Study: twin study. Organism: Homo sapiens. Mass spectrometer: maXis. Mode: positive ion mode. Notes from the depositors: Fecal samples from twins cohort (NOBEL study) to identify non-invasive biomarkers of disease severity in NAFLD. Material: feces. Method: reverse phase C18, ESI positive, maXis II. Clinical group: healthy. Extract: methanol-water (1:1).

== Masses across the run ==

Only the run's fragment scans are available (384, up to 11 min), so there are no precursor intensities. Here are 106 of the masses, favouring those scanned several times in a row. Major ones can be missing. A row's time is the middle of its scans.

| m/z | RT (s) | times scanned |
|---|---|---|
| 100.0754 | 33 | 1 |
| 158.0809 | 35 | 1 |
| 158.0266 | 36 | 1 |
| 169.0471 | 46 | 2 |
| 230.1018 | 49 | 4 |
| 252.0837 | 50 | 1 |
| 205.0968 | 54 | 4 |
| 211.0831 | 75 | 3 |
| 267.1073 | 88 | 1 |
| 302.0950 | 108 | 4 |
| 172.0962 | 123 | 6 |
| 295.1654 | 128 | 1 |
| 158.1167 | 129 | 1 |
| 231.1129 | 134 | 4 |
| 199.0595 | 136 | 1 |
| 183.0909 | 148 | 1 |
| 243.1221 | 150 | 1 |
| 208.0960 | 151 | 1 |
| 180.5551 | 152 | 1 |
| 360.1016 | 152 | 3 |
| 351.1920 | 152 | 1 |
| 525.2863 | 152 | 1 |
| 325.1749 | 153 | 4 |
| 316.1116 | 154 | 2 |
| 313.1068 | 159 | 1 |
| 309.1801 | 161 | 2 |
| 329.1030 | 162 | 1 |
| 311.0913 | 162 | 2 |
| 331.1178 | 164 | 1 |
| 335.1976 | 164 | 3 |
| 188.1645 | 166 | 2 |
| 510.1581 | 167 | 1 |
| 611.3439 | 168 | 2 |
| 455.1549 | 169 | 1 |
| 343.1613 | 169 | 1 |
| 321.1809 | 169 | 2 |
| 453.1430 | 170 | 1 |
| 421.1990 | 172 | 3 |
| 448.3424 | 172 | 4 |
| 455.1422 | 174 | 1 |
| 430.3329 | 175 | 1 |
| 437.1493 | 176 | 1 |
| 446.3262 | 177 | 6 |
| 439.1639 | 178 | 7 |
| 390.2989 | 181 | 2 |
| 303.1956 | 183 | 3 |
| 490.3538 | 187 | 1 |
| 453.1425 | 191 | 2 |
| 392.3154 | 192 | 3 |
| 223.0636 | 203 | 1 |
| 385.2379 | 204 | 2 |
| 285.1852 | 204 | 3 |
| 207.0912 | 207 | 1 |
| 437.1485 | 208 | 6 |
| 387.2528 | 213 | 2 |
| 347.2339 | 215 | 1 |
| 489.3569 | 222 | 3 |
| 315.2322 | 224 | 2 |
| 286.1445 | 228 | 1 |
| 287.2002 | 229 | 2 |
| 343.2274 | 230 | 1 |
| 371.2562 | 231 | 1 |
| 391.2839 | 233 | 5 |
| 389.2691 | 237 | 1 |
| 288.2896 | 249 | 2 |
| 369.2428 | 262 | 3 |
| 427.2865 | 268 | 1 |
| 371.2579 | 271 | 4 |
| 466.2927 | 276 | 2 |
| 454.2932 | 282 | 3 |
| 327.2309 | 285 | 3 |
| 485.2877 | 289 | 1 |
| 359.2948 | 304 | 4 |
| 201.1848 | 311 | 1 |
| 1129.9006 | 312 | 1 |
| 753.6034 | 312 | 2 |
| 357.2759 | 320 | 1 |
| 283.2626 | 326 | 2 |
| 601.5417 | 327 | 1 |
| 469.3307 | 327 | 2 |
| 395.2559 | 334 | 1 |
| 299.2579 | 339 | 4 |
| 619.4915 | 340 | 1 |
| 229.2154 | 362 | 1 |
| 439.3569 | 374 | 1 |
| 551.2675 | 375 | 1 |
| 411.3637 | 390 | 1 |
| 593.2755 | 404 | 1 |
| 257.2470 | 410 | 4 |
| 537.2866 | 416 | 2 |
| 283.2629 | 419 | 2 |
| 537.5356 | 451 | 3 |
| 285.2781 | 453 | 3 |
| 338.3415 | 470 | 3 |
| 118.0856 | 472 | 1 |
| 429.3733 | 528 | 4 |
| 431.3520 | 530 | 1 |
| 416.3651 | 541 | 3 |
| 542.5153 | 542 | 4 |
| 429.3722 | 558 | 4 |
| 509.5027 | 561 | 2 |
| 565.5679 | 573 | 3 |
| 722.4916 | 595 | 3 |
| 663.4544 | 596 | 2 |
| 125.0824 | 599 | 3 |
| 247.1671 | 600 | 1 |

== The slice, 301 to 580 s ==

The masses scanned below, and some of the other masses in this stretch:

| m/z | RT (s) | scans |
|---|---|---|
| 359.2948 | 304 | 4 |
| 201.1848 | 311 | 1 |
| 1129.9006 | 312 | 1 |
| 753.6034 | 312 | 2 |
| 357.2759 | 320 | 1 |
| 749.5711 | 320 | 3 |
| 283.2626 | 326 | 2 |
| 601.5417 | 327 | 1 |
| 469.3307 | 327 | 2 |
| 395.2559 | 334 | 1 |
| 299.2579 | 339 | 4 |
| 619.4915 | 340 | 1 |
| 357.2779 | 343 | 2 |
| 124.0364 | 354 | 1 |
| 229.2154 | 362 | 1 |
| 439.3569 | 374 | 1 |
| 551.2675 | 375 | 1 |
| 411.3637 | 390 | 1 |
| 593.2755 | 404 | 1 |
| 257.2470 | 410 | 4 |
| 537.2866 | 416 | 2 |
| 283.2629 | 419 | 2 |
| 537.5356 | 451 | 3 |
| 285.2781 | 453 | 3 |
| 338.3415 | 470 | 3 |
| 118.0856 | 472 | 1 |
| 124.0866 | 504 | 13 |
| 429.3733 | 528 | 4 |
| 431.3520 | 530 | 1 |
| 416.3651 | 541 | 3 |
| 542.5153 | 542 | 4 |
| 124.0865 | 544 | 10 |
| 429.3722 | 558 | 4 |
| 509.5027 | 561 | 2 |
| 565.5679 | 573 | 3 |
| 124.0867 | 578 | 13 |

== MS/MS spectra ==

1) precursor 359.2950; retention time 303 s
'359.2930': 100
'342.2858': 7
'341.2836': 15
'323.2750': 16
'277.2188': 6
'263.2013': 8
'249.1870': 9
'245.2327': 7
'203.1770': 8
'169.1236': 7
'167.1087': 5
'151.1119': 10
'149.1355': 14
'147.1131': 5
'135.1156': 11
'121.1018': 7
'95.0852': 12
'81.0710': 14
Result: Best ion formula, uncertain: C24H39O2+. This scan alone may not settle the call.

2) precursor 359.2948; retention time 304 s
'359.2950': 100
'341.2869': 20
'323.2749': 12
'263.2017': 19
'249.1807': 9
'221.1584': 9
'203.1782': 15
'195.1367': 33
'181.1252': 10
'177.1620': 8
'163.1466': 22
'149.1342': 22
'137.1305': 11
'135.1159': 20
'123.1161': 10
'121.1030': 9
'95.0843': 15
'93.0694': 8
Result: Composition C24H39O2+; not identified further. This scan alone may not settle the call.

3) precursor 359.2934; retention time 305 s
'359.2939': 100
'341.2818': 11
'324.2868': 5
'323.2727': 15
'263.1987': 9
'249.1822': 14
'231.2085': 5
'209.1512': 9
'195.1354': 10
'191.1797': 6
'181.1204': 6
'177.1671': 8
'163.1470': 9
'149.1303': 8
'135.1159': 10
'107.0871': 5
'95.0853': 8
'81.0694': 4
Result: Tentatively Lithocholic acid, CC(CCC(=O)O)C1CCC2C3CCC4CC(O)CCC4(C)C3CCC12C (C24H40O3, [M+H-H2O]+).

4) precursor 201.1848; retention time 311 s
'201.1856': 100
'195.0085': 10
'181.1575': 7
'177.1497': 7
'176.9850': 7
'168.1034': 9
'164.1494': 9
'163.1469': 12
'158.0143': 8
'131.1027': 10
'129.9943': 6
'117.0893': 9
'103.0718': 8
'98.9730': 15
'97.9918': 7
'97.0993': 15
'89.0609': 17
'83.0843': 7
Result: Composition C12H25O2+; not identified further.

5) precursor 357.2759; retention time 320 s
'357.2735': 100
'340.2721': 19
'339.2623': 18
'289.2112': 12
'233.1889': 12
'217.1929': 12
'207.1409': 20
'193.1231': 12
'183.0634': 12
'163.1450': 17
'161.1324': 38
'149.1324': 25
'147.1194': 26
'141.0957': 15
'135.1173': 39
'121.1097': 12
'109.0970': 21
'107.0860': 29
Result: Losses from the precursor: C5H8 to 289.2112. Small ions: 161.1324 C12H17+, 149.1324 C11H17+, 135.1173 C10H15+, 107.0860 C8H11+. Formula candidates: C19H37N2O4+ 0.27.

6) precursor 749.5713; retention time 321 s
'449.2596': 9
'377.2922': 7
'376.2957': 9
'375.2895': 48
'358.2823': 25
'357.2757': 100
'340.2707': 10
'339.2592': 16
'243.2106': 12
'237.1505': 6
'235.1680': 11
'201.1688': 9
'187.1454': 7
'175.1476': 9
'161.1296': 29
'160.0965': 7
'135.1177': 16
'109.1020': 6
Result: Best ion formula, uncertain: C48H77O6+.
Fragment ions: 375.2895 C24H39O3+; 357.2757 C24H37O2+; 243.2106 C18H27+; 235.1680 C15H23O2+; 175.1476 C13H19+

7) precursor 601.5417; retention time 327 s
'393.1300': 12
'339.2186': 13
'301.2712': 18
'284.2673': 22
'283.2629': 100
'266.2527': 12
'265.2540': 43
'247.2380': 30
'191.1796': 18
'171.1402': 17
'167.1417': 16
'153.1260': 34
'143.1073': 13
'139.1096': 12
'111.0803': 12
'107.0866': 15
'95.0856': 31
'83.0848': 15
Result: Composition C36H73O6+; not identified further. This scan alone may not settle the call.
Fragment ions: 301.2712 C18H37O3+; 283.2629 C18H35O2+; 191.1796 C14H23+; 167.1417 C11H19O+; 153.1260 C10H17O+; 111.0803 C7H11O+; 95.0856 C7H11+; 83.0848 C6H11+

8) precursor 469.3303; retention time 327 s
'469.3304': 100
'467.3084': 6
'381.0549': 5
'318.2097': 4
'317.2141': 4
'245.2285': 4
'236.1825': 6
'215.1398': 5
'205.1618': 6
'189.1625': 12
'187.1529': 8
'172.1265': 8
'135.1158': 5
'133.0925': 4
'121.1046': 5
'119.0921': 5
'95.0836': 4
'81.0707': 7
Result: Best ion formula, uncertain: C30H45O4+. This scan alone may not settle the call.

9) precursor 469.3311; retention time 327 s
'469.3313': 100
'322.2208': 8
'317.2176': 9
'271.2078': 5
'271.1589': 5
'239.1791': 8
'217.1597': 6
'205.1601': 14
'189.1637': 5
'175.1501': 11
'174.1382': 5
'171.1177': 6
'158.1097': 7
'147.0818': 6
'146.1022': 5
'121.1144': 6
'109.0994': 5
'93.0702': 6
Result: Best ion formula, uncertain: C30H45O4+. This scan alone may not settle the call.

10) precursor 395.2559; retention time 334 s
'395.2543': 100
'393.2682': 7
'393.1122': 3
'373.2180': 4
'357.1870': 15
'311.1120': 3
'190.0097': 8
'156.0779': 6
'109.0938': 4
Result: Composition C24H36NaO3+; not identified further. Another ion of the same compound would help confirm this.

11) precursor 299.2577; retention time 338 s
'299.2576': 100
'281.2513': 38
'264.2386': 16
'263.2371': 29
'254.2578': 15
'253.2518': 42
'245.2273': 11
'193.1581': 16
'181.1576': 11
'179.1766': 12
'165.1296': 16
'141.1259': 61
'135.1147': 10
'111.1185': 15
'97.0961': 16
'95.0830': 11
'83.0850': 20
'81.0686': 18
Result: Composition C18H35O3+; not identified further. This scan alone may not settle the call.

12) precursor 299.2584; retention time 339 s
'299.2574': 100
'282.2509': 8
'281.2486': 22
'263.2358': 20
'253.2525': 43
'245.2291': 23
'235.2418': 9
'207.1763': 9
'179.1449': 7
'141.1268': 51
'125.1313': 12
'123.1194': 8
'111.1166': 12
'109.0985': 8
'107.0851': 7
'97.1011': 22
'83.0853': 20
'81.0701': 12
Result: C18H35O3+; most likely C18H34O3 as [M+H]+. No structure assigned.
Fragment ions: 299.2574 precursor; 263.2358 C18H31O+ (2 H2O lost); 253.2525 C17H33O+ (CH2O2 lost); 235.2418 C17H31+ (CH2O2 + H2O lost); 141.1268 C9H17O+; 125.1313 C9H17+; 111.1166 C8H15+; 107.0851 C8H11+; 97.1011 C7H13+; 83.0853 C6H11+; 81.0701 C6H9+
Possible structures for C18H34O3 [M+H]+ (probability): 10-Oxooctadecanoic acid, CCCCCCCCC(=O)CCCCCCCCC(=O)O 26%; FA 18:1+1O, CCCCCCCCC1OC1CCCCCCCC(=O)O 5%; none of these 69%

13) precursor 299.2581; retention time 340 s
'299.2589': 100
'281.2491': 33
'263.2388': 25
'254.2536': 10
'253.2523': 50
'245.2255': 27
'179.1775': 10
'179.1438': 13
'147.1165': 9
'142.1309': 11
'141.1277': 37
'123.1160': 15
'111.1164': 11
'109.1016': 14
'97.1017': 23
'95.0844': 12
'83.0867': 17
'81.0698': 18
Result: C18H35O3+; most likely C18H34O3 as [M+H]+. No structure assigned.
Fragment ions: 299.2589 precursor; 253.2523 C17H33O+ (CH2O2 lost); 245.2255 C18H29+ (3 H2O lost); 147.1165 C11H15+; 141.1277 C9H17O+; 123.1160 C9H15+; 111.1164 C8H15+; 109.1016 C8H13+; 97.1017 C7H13+; 95.0844 C7H11+; 81.0698 C6H9+
Possible structures for C18H34O3 [M+H]+ (probability): 10-Oxooctadecanoic acid, CCCCCCCCC(=O)CCCCCCCCC(=O)O 26%; FA 18:1+1O, CCCCCCCCC1OC1CCCCCCCC(=O)O 5%; none of these 69%

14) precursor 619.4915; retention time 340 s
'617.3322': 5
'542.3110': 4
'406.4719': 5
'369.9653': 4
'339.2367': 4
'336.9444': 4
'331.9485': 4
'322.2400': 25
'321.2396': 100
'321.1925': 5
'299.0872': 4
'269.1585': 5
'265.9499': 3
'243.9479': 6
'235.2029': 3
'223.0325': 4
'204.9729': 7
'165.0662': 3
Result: Appears at about the same time as scan 12, and together they fit one molecule, C18H34O3, as [M+H]+ there and [2M+Na]+ here. So this ion is probably C36H68NaO6+.

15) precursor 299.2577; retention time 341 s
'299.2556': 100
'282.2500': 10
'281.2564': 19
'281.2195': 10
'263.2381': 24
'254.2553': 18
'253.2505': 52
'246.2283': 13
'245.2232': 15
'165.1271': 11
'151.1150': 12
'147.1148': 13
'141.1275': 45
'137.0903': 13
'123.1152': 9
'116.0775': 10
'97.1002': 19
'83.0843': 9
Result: Composition C18H35O3+; not identified further.

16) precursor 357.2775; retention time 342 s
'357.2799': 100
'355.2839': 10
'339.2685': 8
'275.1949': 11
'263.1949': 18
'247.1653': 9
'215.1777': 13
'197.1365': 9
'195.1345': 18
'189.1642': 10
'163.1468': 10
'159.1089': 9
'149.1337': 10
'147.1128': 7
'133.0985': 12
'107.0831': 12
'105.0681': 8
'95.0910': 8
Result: Best ion formula, uncertain: C24H37O2+.

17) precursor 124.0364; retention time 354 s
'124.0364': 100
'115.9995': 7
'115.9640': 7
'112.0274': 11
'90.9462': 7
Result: Reads as inorganic or metal-containing ion. This scan alone may not settle the call.

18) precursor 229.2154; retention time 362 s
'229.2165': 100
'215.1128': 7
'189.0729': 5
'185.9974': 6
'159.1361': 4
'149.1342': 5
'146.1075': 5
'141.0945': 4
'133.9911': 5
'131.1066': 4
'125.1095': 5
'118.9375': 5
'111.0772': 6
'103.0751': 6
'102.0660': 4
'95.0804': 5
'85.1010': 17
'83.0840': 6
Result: C14H29O2+; most likely C14H28O2 as [M+H]+. No structure assigned.

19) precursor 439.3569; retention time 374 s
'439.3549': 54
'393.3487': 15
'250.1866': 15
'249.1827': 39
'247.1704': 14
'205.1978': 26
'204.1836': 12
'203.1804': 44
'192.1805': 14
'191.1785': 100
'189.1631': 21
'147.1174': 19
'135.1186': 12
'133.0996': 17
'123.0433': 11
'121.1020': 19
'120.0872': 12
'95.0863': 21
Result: Composition C30H47O2+; not identified further. This scan alone may not settle the call.
Fragment ions: 439.3549 precursor; 393.3487 C29H45+ (CH2O2 lost); 249.1827 C16H25O2+; 191.1785 C14H23+; 189.1631 C14H21+; 133.0996 C10H13+; 123.0433 C7H7O2+
Possible structures for C30H48O3 [M+H-H2O]+ (probability): Ursolic acid (Malol), CC1CC(C(=O)O)C2CCC3(C)C(=CCC4C5(C)CCC(O)C(C)(C)C5CCC43C)C2C1C 4%; Dulcioic acid, CC1C(C(=O)O)CCC2(C)CCC3(C)C(=CCC4C5(C)CCC(O)C(C)(C)C5CCC43C)C12 3%; Maprounic acid b805169k075, CC1CCC2(C)CCC3(C)C(=CCC4C5(C)CCC(O)C(C)(C)C5CCC43C)C2C1C(=O)O 3%; CC(C)C1CCC2C3=CCC4C5(C)CCC(O)C(C)(C)C5CCC4(C)C3(C)CCC21C(=O)O 3%; none of these 87%

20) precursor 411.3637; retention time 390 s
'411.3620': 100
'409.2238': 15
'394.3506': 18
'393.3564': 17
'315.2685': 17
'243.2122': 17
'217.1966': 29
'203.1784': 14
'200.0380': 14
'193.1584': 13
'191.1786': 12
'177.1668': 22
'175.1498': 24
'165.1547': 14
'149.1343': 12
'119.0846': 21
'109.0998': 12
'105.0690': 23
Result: Best ion formula, uncertain: C29H47O+. This scan alone may not settle the call.

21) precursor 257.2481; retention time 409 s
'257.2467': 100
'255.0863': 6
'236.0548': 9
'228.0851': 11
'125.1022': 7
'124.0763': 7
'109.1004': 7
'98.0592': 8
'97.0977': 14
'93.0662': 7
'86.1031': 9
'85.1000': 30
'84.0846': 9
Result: Best ion formula, uncertain: C16H33O2+.

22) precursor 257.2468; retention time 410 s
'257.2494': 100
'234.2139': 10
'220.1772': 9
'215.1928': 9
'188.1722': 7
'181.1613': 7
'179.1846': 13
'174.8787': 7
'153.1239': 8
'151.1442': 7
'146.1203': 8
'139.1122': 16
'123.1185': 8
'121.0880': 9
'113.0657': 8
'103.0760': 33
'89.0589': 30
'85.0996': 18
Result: Small ions: 103.0760 C5H11O2+, 89.0589 C4H9O2+.

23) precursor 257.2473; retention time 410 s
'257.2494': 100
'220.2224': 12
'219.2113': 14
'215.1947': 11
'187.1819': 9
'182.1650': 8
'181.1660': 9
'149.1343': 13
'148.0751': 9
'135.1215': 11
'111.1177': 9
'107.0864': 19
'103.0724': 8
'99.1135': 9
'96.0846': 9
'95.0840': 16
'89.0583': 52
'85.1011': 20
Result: Small ions: 89.0583 C4H9O2+, 85.1011 C6H13+.

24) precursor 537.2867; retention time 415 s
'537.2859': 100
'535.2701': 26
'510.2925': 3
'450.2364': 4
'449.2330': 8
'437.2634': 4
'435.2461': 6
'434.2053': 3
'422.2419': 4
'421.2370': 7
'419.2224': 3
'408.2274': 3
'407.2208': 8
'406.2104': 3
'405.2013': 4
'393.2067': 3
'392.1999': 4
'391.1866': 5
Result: C33H37N4O3+; most likely C33H36N4O3 as [M+H]+. No structure assigned. Likely class: Tetrapyrroles and derivatives.
Fragment ions: 537.2859 precursor; 449.2330 C29H29N4O+ (C4H8O2 lost); 422.2419 C25H32N3O3+; 421.2370 C28H29N4+; 419.2224 C28H27N4+; 408.2274 C24H30N3O3+; 407.2208 C27H27N4+; 406.2104 C24H28N3O3+; 405.2013 C24H27N3O3+•; 393.2067 C26H25N4+; 392.1999 C28H26NO+; 391.1866 C23H25N3O3+•

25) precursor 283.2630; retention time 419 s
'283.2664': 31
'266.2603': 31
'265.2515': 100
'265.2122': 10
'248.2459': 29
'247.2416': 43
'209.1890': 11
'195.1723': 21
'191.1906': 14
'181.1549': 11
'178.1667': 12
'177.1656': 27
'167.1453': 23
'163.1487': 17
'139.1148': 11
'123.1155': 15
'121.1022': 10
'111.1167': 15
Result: Composition C18H35O2+; not identified further.
Fragment ions: 265.2515 C18H33O+ (H2O lost); 247.2416 C18H31+ (2 H2O lost); 209.1890 C14H25O+ (C4H10O lost); 195.1723 C13H23O+ (C5H12O lost); 123.1155 C9H15+; 111.1167 C8H15+

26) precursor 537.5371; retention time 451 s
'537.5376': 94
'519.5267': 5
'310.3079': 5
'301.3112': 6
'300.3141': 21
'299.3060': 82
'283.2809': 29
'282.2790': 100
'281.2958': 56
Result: Formula candidates: C34H69N2O2+ 0.47.

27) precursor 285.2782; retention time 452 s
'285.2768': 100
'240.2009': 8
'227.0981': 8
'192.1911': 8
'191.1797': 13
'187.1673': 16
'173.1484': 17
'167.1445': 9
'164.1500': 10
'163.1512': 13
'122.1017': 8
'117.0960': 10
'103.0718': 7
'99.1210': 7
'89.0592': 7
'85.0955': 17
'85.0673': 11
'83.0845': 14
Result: Best ion formula, uncertain: C18H37O2+.

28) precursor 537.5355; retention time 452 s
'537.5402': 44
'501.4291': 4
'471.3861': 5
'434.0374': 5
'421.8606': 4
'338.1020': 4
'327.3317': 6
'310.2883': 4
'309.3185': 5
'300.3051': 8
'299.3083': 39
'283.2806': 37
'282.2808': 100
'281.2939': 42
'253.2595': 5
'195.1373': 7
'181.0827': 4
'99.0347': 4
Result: Composition C34H69N2O2+; not identified further. This scan alone may not settle the call.

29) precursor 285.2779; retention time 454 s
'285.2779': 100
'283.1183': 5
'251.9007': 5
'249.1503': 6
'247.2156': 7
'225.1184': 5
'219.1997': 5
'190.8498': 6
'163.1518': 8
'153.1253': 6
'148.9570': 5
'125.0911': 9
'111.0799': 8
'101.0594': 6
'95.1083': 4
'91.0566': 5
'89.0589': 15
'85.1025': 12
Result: C18H37O2+; most likely C18H36O2 as [M+H]+. No structure assigned.

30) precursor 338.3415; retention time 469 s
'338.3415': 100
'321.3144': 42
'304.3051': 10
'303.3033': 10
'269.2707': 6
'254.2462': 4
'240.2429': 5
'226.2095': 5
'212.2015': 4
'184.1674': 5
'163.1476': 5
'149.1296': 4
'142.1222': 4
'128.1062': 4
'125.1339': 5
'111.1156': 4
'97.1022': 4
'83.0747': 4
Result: Tentatively the lipid FA 22:1 amide (C22H43NO, [M+H]+).
Fragment ions: 338.3415 precursor; 321.3144 C22H41O+ (NH3 lost); 303.3033 C22H39+ (H2O + NH3 lost); 254.2462 C16H32NO+ (C6H12 lost); 163.1476 C12H19+; 142.1222 C8H16NO+; 128.1062 C7H14NO+; 111.1156 C8H15+

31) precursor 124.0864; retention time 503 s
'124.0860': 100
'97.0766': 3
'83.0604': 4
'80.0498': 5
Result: Composition C6H10N3+; not identified further.
Fragment ions: 124.0860 precursor; 97.0766 C5H9N2+ (HCN lost); 83.0604 C4H7N2+ (C2H3N lost); 80.0498 C5H6N+ (CH4N2 lost)

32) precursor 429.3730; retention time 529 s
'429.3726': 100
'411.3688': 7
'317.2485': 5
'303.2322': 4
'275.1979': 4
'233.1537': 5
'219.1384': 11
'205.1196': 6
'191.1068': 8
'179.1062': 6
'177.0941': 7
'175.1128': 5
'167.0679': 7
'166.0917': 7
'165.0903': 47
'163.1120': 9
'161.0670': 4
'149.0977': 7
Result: Composition C29H49O2+; not identified further.
Fragment ions: 429.3726 precursor; 303.2322 C20H31O2+; 275.1979 C18H27O2+; 233.1537 C15H21O2+; 219.1384 C14H19O2+; 191.1068 C12H15O2+; 179.1062 C11H15O2+; 165.0903 C10H13O2+; 163.1120 C11H15O+

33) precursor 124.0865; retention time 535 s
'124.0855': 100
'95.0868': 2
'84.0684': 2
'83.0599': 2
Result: Composition C6H10N3+; not identified further.
Fragment ions: 124.0855 precursor; 83.0599 C4H7N2+ (C2H3N lost)

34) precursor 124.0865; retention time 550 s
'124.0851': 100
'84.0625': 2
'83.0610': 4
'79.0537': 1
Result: Composition C6H10N3+; not identified further.
Fragment ions: 124.0851 precursor; 83.0610 C4H7N2+ (C2H3N lost)

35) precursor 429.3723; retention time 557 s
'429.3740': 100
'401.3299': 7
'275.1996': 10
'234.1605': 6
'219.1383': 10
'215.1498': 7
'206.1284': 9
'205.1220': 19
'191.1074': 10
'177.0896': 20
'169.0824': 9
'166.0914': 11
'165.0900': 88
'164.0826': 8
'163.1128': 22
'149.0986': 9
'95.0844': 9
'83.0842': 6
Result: Composition C29H49O2+; not identified further.
Fragment ions: 429.3740 precursor; 275.1996 C18H27O2+; 219.1383 C14H19O2+; 205.1220 C13H17O2+; 177.0896 C11H13O2+; 165.0900 C10H13O2+; 95.0844 C7H11+; 83.0842 C6H11+

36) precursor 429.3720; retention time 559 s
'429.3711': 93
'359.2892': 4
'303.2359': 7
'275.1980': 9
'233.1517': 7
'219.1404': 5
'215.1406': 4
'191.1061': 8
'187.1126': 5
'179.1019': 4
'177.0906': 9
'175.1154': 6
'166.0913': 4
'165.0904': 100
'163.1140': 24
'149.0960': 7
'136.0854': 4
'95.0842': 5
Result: Composition C29H49O2+; not identified further.
Fragment ions: 429.3711 precursor; 275.1980 C18H27O2+; 233.1517 C15H21O2+; 191.1061 C12H15O2+; 177.0906 C11H13O2+; 165.0904 C10H13O2+; 149.0960 C10H13O+; 95.0842 C7H11+

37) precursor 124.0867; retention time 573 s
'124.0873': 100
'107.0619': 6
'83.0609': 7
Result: Composition C6H10N3+; not identified further.
Fragment ions: 124.0873 precursor; 83.0609 C4H7N2+ (C2H3N lost)

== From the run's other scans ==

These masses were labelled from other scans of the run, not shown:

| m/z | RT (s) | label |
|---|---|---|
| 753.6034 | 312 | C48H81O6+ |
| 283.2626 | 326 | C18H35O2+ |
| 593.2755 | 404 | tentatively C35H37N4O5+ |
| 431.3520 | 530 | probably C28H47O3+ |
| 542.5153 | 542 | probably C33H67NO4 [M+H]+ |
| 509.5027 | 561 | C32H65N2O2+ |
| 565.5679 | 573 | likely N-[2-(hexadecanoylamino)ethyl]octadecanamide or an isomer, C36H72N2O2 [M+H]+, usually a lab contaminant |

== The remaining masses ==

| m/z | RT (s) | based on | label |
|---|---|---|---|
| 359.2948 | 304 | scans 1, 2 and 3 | tentatively Lithocholic acid, C24H40O3 [M+H-H2O]+ |
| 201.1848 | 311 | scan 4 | probably C12H25O2+ |
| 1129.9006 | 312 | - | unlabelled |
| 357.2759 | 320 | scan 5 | unlabelled |
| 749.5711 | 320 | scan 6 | tentatively C48H77O6+ |
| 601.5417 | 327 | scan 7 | probably C36H73O6+ |
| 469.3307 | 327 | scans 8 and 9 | tentatively C30H45O4+ |
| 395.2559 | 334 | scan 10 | probably C24H36NaO3+ |
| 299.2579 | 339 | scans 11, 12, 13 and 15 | probably C18H34O3 [M+H]+ |
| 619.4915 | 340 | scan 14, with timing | probably [2M+Na]+ of the molecule that gives 299.2579 (C18H34O3) |
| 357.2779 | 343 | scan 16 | tentatively C24H37O2+ |
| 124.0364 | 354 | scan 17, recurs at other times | probably an inorganic or metal-containing ion (perhaps background, or a peak's tail) |
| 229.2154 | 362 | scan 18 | probably C14H28O2 [M+H]+ |
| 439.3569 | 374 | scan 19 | probably C30H47O2+ |
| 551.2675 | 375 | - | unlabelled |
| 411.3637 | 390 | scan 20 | tentatively C29H47O+ |
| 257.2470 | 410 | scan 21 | tentatively C16H33O2+ |
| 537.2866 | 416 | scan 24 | probably C33H36N4O3 [M+H]+ |
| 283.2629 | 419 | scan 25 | C18H35O2+ |
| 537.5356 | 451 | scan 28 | probably C34H69N2O2+ |
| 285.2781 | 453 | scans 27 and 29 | probably C18H36O2 [M+H]+ |
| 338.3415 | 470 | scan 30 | tentatively FA 22:1 amide, C22H43NO [M+H]+, usually a lab contaminant |
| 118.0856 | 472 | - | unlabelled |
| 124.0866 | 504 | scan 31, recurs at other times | C6H10N3+ (perhaps background, or a peak's tail) |
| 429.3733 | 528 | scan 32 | C29H49O2+ |
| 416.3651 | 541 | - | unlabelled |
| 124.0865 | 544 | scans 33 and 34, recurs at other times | C6H10N3+ (perhaps background, or a peak's tail) |
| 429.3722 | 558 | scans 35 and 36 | C29H49O2+ |
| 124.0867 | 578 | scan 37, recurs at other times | C6H10N3+ (perhaps background, or a peak's tail) |

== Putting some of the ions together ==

- At 339 s, 2 masses probably come from one molecule, C18H34O3: 299.2579 [M+H]+ and 619.4915 [2M+Na]+.